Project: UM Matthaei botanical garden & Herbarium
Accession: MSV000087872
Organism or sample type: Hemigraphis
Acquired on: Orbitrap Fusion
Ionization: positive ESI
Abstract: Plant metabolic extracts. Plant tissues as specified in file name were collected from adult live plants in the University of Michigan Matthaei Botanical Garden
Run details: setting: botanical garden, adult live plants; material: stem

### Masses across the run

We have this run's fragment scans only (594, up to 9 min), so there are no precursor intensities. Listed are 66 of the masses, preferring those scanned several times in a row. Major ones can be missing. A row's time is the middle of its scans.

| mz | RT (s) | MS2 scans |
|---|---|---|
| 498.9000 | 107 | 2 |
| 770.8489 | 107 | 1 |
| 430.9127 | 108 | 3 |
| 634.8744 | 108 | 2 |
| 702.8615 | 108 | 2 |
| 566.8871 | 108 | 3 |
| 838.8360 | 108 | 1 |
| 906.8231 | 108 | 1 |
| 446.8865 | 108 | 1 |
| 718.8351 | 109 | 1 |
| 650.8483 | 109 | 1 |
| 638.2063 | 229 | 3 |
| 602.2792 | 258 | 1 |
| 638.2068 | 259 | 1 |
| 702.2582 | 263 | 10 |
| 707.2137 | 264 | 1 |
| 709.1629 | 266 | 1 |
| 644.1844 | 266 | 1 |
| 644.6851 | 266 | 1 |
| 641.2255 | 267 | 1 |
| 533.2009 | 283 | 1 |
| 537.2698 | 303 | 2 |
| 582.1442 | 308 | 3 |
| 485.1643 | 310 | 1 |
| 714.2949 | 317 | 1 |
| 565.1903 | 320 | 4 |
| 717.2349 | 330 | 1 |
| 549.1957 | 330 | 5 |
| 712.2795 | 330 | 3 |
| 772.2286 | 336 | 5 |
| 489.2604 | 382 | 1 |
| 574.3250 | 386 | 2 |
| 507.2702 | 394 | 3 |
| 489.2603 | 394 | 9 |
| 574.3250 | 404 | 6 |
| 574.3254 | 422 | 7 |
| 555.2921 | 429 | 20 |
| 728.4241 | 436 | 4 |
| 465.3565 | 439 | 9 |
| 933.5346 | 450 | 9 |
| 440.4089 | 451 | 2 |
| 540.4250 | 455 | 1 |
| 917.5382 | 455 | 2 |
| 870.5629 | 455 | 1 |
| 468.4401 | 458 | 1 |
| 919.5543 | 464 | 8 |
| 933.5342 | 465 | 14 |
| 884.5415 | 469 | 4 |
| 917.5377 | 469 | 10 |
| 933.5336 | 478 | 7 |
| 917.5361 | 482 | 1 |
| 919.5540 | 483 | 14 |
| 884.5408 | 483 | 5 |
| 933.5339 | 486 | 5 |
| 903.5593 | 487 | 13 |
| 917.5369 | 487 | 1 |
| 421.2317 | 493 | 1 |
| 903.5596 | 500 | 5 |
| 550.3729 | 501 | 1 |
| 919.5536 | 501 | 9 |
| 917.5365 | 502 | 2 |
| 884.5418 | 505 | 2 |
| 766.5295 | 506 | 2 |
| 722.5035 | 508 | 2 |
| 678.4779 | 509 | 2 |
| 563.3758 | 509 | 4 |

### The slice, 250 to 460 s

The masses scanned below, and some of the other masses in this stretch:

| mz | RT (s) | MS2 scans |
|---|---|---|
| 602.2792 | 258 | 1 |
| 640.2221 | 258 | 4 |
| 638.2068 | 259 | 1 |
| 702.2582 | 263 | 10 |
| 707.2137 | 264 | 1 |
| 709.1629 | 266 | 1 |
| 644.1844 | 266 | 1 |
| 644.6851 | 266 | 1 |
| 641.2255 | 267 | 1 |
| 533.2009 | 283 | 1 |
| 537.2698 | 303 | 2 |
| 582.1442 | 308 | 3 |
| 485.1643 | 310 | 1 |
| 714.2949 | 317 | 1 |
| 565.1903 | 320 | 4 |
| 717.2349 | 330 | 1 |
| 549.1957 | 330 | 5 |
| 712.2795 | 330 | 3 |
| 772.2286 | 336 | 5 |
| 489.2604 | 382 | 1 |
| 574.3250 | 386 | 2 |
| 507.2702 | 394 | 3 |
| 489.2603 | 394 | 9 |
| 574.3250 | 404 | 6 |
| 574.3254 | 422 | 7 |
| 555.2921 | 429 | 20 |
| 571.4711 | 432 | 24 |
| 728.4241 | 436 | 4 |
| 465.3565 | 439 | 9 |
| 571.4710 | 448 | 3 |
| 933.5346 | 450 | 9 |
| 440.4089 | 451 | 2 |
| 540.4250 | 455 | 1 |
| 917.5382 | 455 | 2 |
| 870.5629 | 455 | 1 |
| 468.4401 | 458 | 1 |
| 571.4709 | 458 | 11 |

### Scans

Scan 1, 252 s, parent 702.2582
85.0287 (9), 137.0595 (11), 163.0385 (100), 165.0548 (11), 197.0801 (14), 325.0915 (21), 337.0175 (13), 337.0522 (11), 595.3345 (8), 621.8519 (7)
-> Ion C31H44NO17+, likely [M+NH4]+ of C31H40O17; structure open.
Annotated peaks:
  325.0915 C15H17O8+
  197.0801 C10H13O4+
  165.0548 C9H9O3+
  163.0385 C9H7O3+
  137.0595 C8H9O2+
  85.0287 C4H5O2+

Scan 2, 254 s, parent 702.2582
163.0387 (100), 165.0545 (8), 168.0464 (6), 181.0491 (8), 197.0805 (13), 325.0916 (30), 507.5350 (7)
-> Ion C31H44NO17+, likely [M+NH4]+ of C31H40O17; structure open.
Annotated peaks:
  325.0916 C15H17O8+
  197.0805 C10H13O4+
  181.0491 C9H9O4+
  165.0545 C9H9O3+
  163.0387 C9H7O3+

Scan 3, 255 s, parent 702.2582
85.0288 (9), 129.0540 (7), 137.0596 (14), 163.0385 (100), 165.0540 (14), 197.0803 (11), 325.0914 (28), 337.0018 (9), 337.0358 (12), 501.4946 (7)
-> Ion C31H44NO17+, likely [M+NH4]+ of C31H40O17; structure open.
Annotated peaks:
  325.0914 C15H17O8+
  197.0803 C10H13O4+
  165.0540 C9H9O3+
  163.0385 C9H7O3+
  137.0596 C8H9O2+
  129.0540 C6H9O3+
  85.0288 C4H5O2+

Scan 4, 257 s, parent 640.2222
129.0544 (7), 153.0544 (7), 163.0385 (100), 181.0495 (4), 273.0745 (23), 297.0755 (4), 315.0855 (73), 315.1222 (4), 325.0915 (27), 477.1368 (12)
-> Ion C29H38NO15+, likely [M+NH4]+ of C29H34O15; structure open.
Annotated peaks:
  325.0915 C15H17O8+
  315.1222 C18H19O5+
  315.0855 C17H15O6+
  181.0495 C9H9O4+
  163.0385 C9H7O3+
  153.0544 C8H9O3+
  129.0544 C6H9O3+

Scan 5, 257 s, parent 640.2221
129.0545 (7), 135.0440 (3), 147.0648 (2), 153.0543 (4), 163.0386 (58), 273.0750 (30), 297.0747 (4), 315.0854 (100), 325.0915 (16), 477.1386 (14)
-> Ion C29H38NO15+, likely [M+NH4]+ of C29H34O15; structure open.
Annotated peaks:
  477.1386 C23H25O11+
  325.0915 C15H17O8+
  315.0854 C17H15O6+
  273.0750 C15H13O5+
  163.0386 C9H7O3+
  129.0545 C6H9O3+

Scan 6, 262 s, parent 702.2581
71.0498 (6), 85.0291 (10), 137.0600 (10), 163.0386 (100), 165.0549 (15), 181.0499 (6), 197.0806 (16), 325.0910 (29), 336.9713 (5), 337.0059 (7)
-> Ion C31H44NO17+, likely [M+NH4]+ of C31H40O17; structure open.
Annotated peaks:
  337.0059 C10H9O13+
  325.0910 C15H17O8+
  197.0806 C10H13O4+
  181.0499 C9H9O4+
  165.0549 C9H9O3+
  163.0386 C9H7O3+
  137.0600 C8H9O2+
  85.0291 C4H5O2+
  71.0498 C4H7O+

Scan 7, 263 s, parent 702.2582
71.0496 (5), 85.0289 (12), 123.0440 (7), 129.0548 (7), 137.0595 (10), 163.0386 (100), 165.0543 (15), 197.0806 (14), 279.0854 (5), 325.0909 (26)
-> Ion C31H44NO17+, likely [M+NH4]+ of C31H40O17; structure open.
Annotated peaks:
  325.0909 C15H17O8+
  279.0854 C14H15O6+
  197.0806 C10H13O4+
  165.0543 C9H9O3+
  163.0386 C9H7O3+
  137.0595 C8H9O2+
  129.0548 C6H9O3+
  123.0440 C7H7O2+
  85.0289 C4H5O2+
  71.0496 C4H7O+

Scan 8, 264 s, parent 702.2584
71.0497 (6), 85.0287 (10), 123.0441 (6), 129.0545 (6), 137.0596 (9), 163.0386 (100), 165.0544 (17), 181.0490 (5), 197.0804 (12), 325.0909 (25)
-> Ion C31H44NO17+, likely [M+NH4]+ of C31H40O17; structure open.
Annotated peaks:
  325.0909 C15H17O8+
  197.0804 C10H13O4+
  181.0490 C9H9O4+
  165.0544 C9H9O3+
  163.0386 C9H7O3+
  137.0596 C8H9O2+
  129.0545 C6H9O3+
  123.0441 C7H7O2+
  85.0287 C4H5O2+
  71.0497 C4H7O+

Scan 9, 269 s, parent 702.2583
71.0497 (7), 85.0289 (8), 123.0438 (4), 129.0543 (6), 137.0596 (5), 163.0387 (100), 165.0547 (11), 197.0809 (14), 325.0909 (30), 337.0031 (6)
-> Ion C31H44NO17+, likely [M+NH4]+ of C31H40O17; structure open.
Annotated peaks:
  337.0031 C10H9O13+
  325.0909 C15H17O8+
  197.0809 C10H13O4+
  165.0547 C9H9O3+
  163.0387 C9H7O3+
  137.0596 C8H9O2+
  129.0543 C6H9O3+
  123.0438 C7H7O2+
  85.0289 C4H5O2+
  71.0497 C4H7O+

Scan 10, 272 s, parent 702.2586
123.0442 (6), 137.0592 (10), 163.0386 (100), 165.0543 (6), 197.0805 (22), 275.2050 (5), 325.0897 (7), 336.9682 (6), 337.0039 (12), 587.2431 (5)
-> Ion C31H44NO17+, likely [M+NH4]+ of C31H40O17; structure open.
Annotated peaks:
  337.0039 C10H9O13+
  336.9682 C9H5O14+
  197.0805 C10H13O4+
  165.0543 C9H9O3+
  163.0386 C9H7O3+
  137.0592 C8H9O2+
  123.0442 C7H7O2+

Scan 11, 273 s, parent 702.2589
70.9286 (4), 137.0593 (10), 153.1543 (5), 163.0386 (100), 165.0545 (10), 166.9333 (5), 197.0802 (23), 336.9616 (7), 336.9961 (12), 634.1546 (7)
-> Ion C31H44NO17+, likely [M+NH4]+ of C31H40O17; structure open.
Annotated peaks:
  197.0802 C10H13O4+
  165.0545 C9H9O3+
  163.0386 C9H7O3+
  137.0593 C8H9O2+

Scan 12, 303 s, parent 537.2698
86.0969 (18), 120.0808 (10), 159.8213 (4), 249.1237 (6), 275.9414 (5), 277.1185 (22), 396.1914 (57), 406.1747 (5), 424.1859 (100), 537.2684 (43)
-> Ion C29H37N4O6+, likely [M+H]+ of C29H36N4O6; structure open.
Annotated peaks:
  537.2684 C29H37N4O6+ (precursor)
  424.1859 C23H26N3O5+
  406.1747 C23H24N3O4+
  396.1914 C22H26N3O4+
  277.1185 C14H17N2O4+
  249.1237 C13H17N2O3+
  120.0808 C8H10N+
  86.0969 C5H12N+

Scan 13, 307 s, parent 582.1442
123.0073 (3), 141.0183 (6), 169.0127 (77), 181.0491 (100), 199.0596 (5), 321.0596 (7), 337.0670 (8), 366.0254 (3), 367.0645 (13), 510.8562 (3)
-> Ion C25H28NO15+, likely [M+NH4]+ of C25H24O15; structure open.
Annotated peaks:
  367.0645 C16H15O10+
  321.0596 C15H13O8+
  199.0596 C9H11O5+
  181.0491 C9H9O4+
  169.0127 C7H5O5+
  141.0183 C6H5O4+

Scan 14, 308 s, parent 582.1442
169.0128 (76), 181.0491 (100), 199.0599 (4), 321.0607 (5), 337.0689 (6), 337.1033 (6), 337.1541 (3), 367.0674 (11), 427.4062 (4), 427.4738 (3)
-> Ion C25H28NO15+, likely [M+NH4]+ of C25H24O15; structure open.
Annotated peaks:
  367.0674 C16H15O10+
  321.0607 C15H13O8+
  199.0599 C9H11O5+
  181.0491 C9H9O4+
  169.0128 C7H5O5+

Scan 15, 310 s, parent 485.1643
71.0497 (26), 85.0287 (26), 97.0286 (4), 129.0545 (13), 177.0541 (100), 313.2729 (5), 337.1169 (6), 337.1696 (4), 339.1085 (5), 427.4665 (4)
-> Composition C22H29O12+; not identified further.
Annotated peaks:
  339.1085 C16H19O8+
  177.0541 C10H9O3+
  129.0545 C6H9O3+
  85.0287 C4H5O2+
  71.0497 C4H7O+

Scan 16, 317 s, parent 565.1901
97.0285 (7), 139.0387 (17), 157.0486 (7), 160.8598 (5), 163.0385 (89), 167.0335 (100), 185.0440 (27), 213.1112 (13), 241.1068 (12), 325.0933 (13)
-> Composition C27H33O13+; not identified further.
Annotated peaks:
  325.0933 C15H17O8+
  241.1068 C12H17O5+
  185.0440 C8H9O5+
  167.0335 C8H7O4+
  163.0385 C9H7O3+
  139.0387 C7H7O3+
  97.0285 C5H5O2+

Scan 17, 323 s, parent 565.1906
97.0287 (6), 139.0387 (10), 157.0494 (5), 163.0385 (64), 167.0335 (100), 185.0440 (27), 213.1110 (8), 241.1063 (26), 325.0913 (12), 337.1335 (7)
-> Composition C27H33O13+; not identified further.
Annotated peaks:
  325.0913 C15H17O8+
  241.1063 C12H17O5+
  185.0440 C8H9O5+
  167.0335 C8H7O4+
  163.0385 C9H7O3+
  157.0494 C7H9O4+
  139.0387 C7H7O3+
  97.0287 C5H5O2+

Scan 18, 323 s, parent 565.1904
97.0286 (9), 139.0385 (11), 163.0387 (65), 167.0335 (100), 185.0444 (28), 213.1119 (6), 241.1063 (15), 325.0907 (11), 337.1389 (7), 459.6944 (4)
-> Composition C27H33O13+; not identified further.
Annotated peaks:
  325.0907 C15H17O8+
  241.1063 C12H17O5+
  213.1119 C11H17O4+
  185.0444 C8H9O5+
  167.0335 C8H7O4+
  163.0387 C9H7O3+
  139.0385 C7H7O3+
  97.0286 C5H5O2+

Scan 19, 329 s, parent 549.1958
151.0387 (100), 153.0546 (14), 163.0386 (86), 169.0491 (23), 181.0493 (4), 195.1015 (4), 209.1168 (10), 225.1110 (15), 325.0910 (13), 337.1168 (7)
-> Composition C27H33O12+; not identified further.
Annotated peaks:
  325.0910 C15H17O8+
  209.1168 C12H17O3+
  195.1015 C11H15O3+
  181.0493 C9H9O4+
  169.0491 C8H9O4+
  163.0386 C9H7O3+
  153.0546 C8H9O3+
  151.0387 C8H7O3+

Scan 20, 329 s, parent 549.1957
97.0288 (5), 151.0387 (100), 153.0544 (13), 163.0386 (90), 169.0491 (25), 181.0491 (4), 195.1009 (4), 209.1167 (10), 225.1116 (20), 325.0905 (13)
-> Composition C27H33O12+; not identified further.
Annotated peaks:
  325.0905 C15H17O8+
  225.1116 C12H17O4+
  209.1167 C12H17O3+
  195.1009 C11H15O3+
  181.0491 C9H9O4+
  169.0491 C8H9O4+
  163.0386 C9H7O3+
  153.0544 C8H9O3+
  151.0387 C8H7O3+
  97.0288 C5H5O2+

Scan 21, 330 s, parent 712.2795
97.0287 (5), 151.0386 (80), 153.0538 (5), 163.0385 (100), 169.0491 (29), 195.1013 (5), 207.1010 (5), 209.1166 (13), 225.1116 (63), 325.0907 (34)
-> Ion C33H46NO16+, likely [M+NH4]+ of C33H42O16; structure open.
Annotated peaks:
  325.0907 C15H17O8+
  225.1116 C12H17O4+
  209.1166 C12H17O3+
  207.1010 C12H15O3+
  195.1013 C11H15O3+
  169.0491 C8H9O4+
  163.0385 C9H7O3+
  153.0538 C8H9O3+
  151.0386 C8H7O3+
  97.0287 C5H5O2+

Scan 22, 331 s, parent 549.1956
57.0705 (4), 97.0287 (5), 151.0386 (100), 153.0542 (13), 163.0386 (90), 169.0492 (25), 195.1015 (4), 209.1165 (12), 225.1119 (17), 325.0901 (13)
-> Composition C27H33O12+; not identified further.
Annotated peaks:
  225.1119 C12H17O4+
  209.1165 C12H17O3+
  195.1015 C11H15O3+
  169.0492 C8H9O4+
  163.0386 C9H7O3+
  153.0542 C8H9O3+
  151.0386 C8H7O3+
  97.0287 C5H5O2+
  57.0705 C4H9+

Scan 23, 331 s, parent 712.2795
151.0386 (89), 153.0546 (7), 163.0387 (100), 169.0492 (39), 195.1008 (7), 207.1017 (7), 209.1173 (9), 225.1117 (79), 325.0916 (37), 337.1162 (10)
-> Ion C33H46NO16+, likely [M+NH4]+ of C33H42O16; structure open.
Annotated peaks:
  325.0916 C15H17O8+
  225.1117 C12H17O4+
  209.1173 C12H17O3+
  207.1017 C12H15O3+
  195.1008 C11H15O3+
  169.0492 C8H9O4+
  163.0387 C9H7O3+
  153.0546 C8H9O3+
  151.0386 C8H7O3+

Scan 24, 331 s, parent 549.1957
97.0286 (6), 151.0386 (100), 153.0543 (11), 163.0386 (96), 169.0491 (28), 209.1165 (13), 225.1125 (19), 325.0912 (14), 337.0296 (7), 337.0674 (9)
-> Composition C27H33O12+; not identified further.
Annotated peaks:
  325.0912 C15H17O8+
  225.1125 C12H17O4+
  209.1165 C12H17O3+
  169.0491 C8H9O4+
  163.0386 C9H7O3+
  153.0543 C8H9O3+
  151.0386 C8H7O3+
  97.0286 C5H5O2+

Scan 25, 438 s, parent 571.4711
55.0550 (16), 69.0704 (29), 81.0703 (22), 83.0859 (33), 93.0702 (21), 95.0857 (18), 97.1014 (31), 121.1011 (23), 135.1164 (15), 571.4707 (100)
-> Composition C37H63O4+; not identified further. Likely class: Glycerolipids.
Annotated peaks:
  571.4707 C37H63O4+ (precursor)
  135.1164 C10H15+
  121.1011 C9H13+
  97.1014 C7H13+
  95.0857 C7H11+
  93.0702 C7H9+
  83.0859 C6H11+
  81.0703 C6H9+
  69.0704 C5H9+
  55.0550 C4H7+

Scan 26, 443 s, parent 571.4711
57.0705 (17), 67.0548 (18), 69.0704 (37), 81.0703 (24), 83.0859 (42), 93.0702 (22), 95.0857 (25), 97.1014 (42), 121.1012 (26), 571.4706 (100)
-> Composition C37H63O4+; not identified further. Likely class: Glycerolipids.
Annotated peaks:
  571.4706 C37H63O4+ (precursor)
  121.1012 C9H13+
  97.1014 C7H13+
  95.0857 C7H11+
  93.0702 C7H9+
  83.0859 C6H11+
  81.0703 C6H9+
  69.0704 C5H9+
  67.0548 C5H7+
  57.0705 C4H9+

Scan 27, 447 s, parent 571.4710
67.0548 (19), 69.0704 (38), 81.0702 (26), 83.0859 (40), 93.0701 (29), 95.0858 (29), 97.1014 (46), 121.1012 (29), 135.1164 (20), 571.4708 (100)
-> Composition C37H63O4+; not identified further. Likely class: Glycerolipids.
Annotated peaks:
  571.4708 C37H63O4+ (precursor)
  135.1164 C10H15+
  121.1012 C9H13+
  97.1014 C7H13+
  95.0858 C7H11+
  93.0701 C7H9+
  83.0859 C6H11+
  81.0702 C6H9+
  69.0704 C5H9+
  67.0548 C5H7+

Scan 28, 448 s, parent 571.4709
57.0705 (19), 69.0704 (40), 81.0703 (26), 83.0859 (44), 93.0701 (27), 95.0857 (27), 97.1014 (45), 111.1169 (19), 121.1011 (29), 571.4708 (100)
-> Composition C37H63O4+; not identified further. Likely class: Glycerolipids.
Annotated peaks:
  571.4708 C37H63O4+ (precursor)
  121.1011 C9H13+
  111.1169 C8H15+
  97.1014 C7H13+
  95.0857 C7H11+
  93.0701 C7H9+
  83.0859 C6H11+
  81.0703 C6H9+
  69.0704 C5H9+
  57.0705 C4H9+

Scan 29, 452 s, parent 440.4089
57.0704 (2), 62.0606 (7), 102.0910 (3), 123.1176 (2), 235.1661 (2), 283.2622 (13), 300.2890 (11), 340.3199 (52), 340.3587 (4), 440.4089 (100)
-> Ion C27H54NO3+, likely [M+H]+ of C27H53NO3; structure open. Likely class: Fatty Acyls.
Annotated peaks:
  440.4089 C27H54NO3+ (precursor)
  340.3587 C22H46NO+
  340.3199 C21H42NO2+
  300.2890 C18H38NO2+
  283.2622 C18H35O2+
  123.1176 C9H15+
  102.0910 C5H12NO+
  62.0606 C2H8NO+
Possible structures for C27H53NO3 [M+H]+ (probability):
  CCCCCCCCCCCCCCCC(=O)OCCN1C(C)(C)CC(O)CC1(C)C (in silico), p=0.20
  other, p=0.80

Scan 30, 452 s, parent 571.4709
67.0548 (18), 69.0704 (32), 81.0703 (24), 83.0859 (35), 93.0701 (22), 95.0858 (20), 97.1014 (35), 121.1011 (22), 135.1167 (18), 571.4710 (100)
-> Composition C37H63O4+; not identified further. Likely class: Glycerolipids.
Annotated peaks:
  571.4710 C37H63O4+ (precursor)
  135.1167 C10H15+
  121.1011 C9H13+
  97.1014 C7H13+
  95.0858 C7H11+
  93.0701 C7H9+
  83.0859 C6H11+
  81.0703 C6H9+
  69.0704 C5H9+
  67.0548 C5H7+

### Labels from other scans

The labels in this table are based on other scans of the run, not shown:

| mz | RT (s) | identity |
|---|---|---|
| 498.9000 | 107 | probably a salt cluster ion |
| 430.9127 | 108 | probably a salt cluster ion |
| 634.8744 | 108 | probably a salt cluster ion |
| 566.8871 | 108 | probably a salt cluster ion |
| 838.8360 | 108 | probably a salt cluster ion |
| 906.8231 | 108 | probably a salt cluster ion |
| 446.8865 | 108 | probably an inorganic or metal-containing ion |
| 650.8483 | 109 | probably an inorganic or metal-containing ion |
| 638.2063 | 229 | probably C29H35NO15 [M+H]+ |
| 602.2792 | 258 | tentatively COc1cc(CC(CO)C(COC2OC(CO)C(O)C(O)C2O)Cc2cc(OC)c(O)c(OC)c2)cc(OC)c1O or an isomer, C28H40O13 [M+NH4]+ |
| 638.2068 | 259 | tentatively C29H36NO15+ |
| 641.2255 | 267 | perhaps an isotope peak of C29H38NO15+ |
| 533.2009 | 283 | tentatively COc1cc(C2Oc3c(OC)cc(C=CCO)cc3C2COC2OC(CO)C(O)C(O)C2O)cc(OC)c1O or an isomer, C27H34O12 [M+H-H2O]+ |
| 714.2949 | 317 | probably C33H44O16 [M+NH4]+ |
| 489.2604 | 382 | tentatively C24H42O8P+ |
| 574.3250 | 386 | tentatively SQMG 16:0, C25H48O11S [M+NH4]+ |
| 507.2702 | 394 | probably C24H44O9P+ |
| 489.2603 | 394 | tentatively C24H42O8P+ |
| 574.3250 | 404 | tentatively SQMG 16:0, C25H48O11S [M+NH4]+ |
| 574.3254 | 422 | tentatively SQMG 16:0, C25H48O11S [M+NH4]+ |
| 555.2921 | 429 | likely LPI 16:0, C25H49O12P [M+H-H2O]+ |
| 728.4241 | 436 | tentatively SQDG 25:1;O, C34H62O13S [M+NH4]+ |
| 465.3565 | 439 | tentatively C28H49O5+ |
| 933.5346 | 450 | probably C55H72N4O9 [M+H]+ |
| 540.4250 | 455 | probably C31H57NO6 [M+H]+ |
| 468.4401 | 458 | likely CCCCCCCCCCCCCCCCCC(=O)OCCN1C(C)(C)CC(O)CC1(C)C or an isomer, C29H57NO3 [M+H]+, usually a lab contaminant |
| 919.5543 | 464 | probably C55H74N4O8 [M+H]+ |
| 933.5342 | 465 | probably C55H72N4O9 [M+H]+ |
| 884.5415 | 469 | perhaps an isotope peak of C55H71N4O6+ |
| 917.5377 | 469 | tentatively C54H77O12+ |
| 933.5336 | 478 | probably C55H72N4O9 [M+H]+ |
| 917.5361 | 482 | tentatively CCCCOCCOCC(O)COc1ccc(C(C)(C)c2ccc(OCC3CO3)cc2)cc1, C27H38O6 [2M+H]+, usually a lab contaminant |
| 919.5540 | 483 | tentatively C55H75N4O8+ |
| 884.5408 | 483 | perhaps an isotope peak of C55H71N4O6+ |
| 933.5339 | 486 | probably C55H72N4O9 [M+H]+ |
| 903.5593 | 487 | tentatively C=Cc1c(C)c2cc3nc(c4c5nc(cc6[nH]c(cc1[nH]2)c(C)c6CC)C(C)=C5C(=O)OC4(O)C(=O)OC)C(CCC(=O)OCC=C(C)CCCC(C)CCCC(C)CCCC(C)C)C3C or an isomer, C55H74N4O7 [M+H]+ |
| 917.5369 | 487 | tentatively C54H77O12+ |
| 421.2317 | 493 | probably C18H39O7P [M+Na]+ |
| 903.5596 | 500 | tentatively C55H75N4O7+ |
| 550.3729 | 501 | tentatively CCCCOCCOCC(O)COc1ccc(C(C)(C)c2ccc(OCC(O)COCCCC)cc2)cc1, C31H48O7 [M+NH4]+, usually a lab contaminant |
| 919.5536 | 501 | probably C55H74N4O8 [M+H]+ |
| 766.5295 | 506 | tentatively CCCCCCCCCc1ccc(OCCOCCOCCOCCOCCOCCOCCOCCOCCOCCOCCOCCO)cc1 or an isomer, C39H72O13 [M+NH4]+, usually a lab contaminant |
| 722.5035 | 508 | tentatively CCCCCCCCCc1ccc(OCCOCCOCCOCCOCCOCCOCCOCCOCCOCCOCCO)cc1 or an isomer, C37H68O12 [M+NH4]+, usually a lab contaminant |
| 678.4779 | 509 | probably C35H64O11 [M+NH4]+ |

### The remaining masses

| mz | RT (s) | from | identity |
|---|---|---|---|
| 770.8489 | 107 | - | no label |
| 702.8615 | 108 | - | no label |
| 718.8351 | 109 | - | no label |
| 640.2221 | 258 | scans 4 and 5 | probably C29H34O15 [M+NH4]+ |
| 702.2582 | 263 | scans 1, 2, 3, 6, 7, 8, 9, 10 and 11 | probably C31H40O17 [M+NH4]+ |
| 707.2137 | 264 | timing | probably [M+Na]+ of the molecule that gives 702.2582 (C31H40O17) |
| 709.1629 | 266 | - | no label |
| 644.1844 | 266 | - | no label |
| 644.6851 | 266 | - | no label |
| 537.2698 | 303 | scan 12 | probably C29H36N4O6 [M+H]+ |
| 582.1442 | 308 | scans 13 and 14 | probably C25H24O15 [M+NH4]+ |
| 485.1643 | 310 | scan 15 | C22H29O12+ |
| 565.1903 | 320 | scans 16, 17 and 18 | C27H33O13+ |
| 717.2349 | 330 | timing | probably [M+Na]+ of the molecule that gives 712.2795 (C33H42O16) |
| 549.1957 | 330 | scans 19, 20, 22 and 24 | C27H33O12+ |
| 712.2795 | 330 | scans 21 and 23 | probably C33H42O16 [M+NH4]+ |
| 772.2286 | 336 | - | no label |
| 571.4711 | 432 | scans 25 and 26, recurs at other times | C37H63O4+ (perhaps background, or a peak's tail) |
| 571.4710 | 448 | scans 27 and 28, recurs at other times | C37H63O4+ (perhaps background, or a peak's tail) |
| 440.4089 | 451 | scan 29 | probably C27H53NO3 [M+H]+ |
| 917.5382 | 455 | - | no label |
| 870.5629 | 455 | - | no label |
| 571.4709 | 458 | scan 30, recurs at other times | C37H63O4+ (perhaps background, or a peak's tail) |
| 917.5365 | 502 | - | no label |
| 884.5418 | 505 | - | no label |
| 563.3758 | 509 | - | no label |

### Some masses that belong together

- At 263 s, 2 masses probably come from one molecule, C31H40O17: 702.2582 [M+NH4]+ and 707.2137 [M+Na]+.
- At 330 s, 2 masses probably come from one molecule, C33H42O16: 712.2795 [M+NH4]+ and 717.2349 [M+Na]+.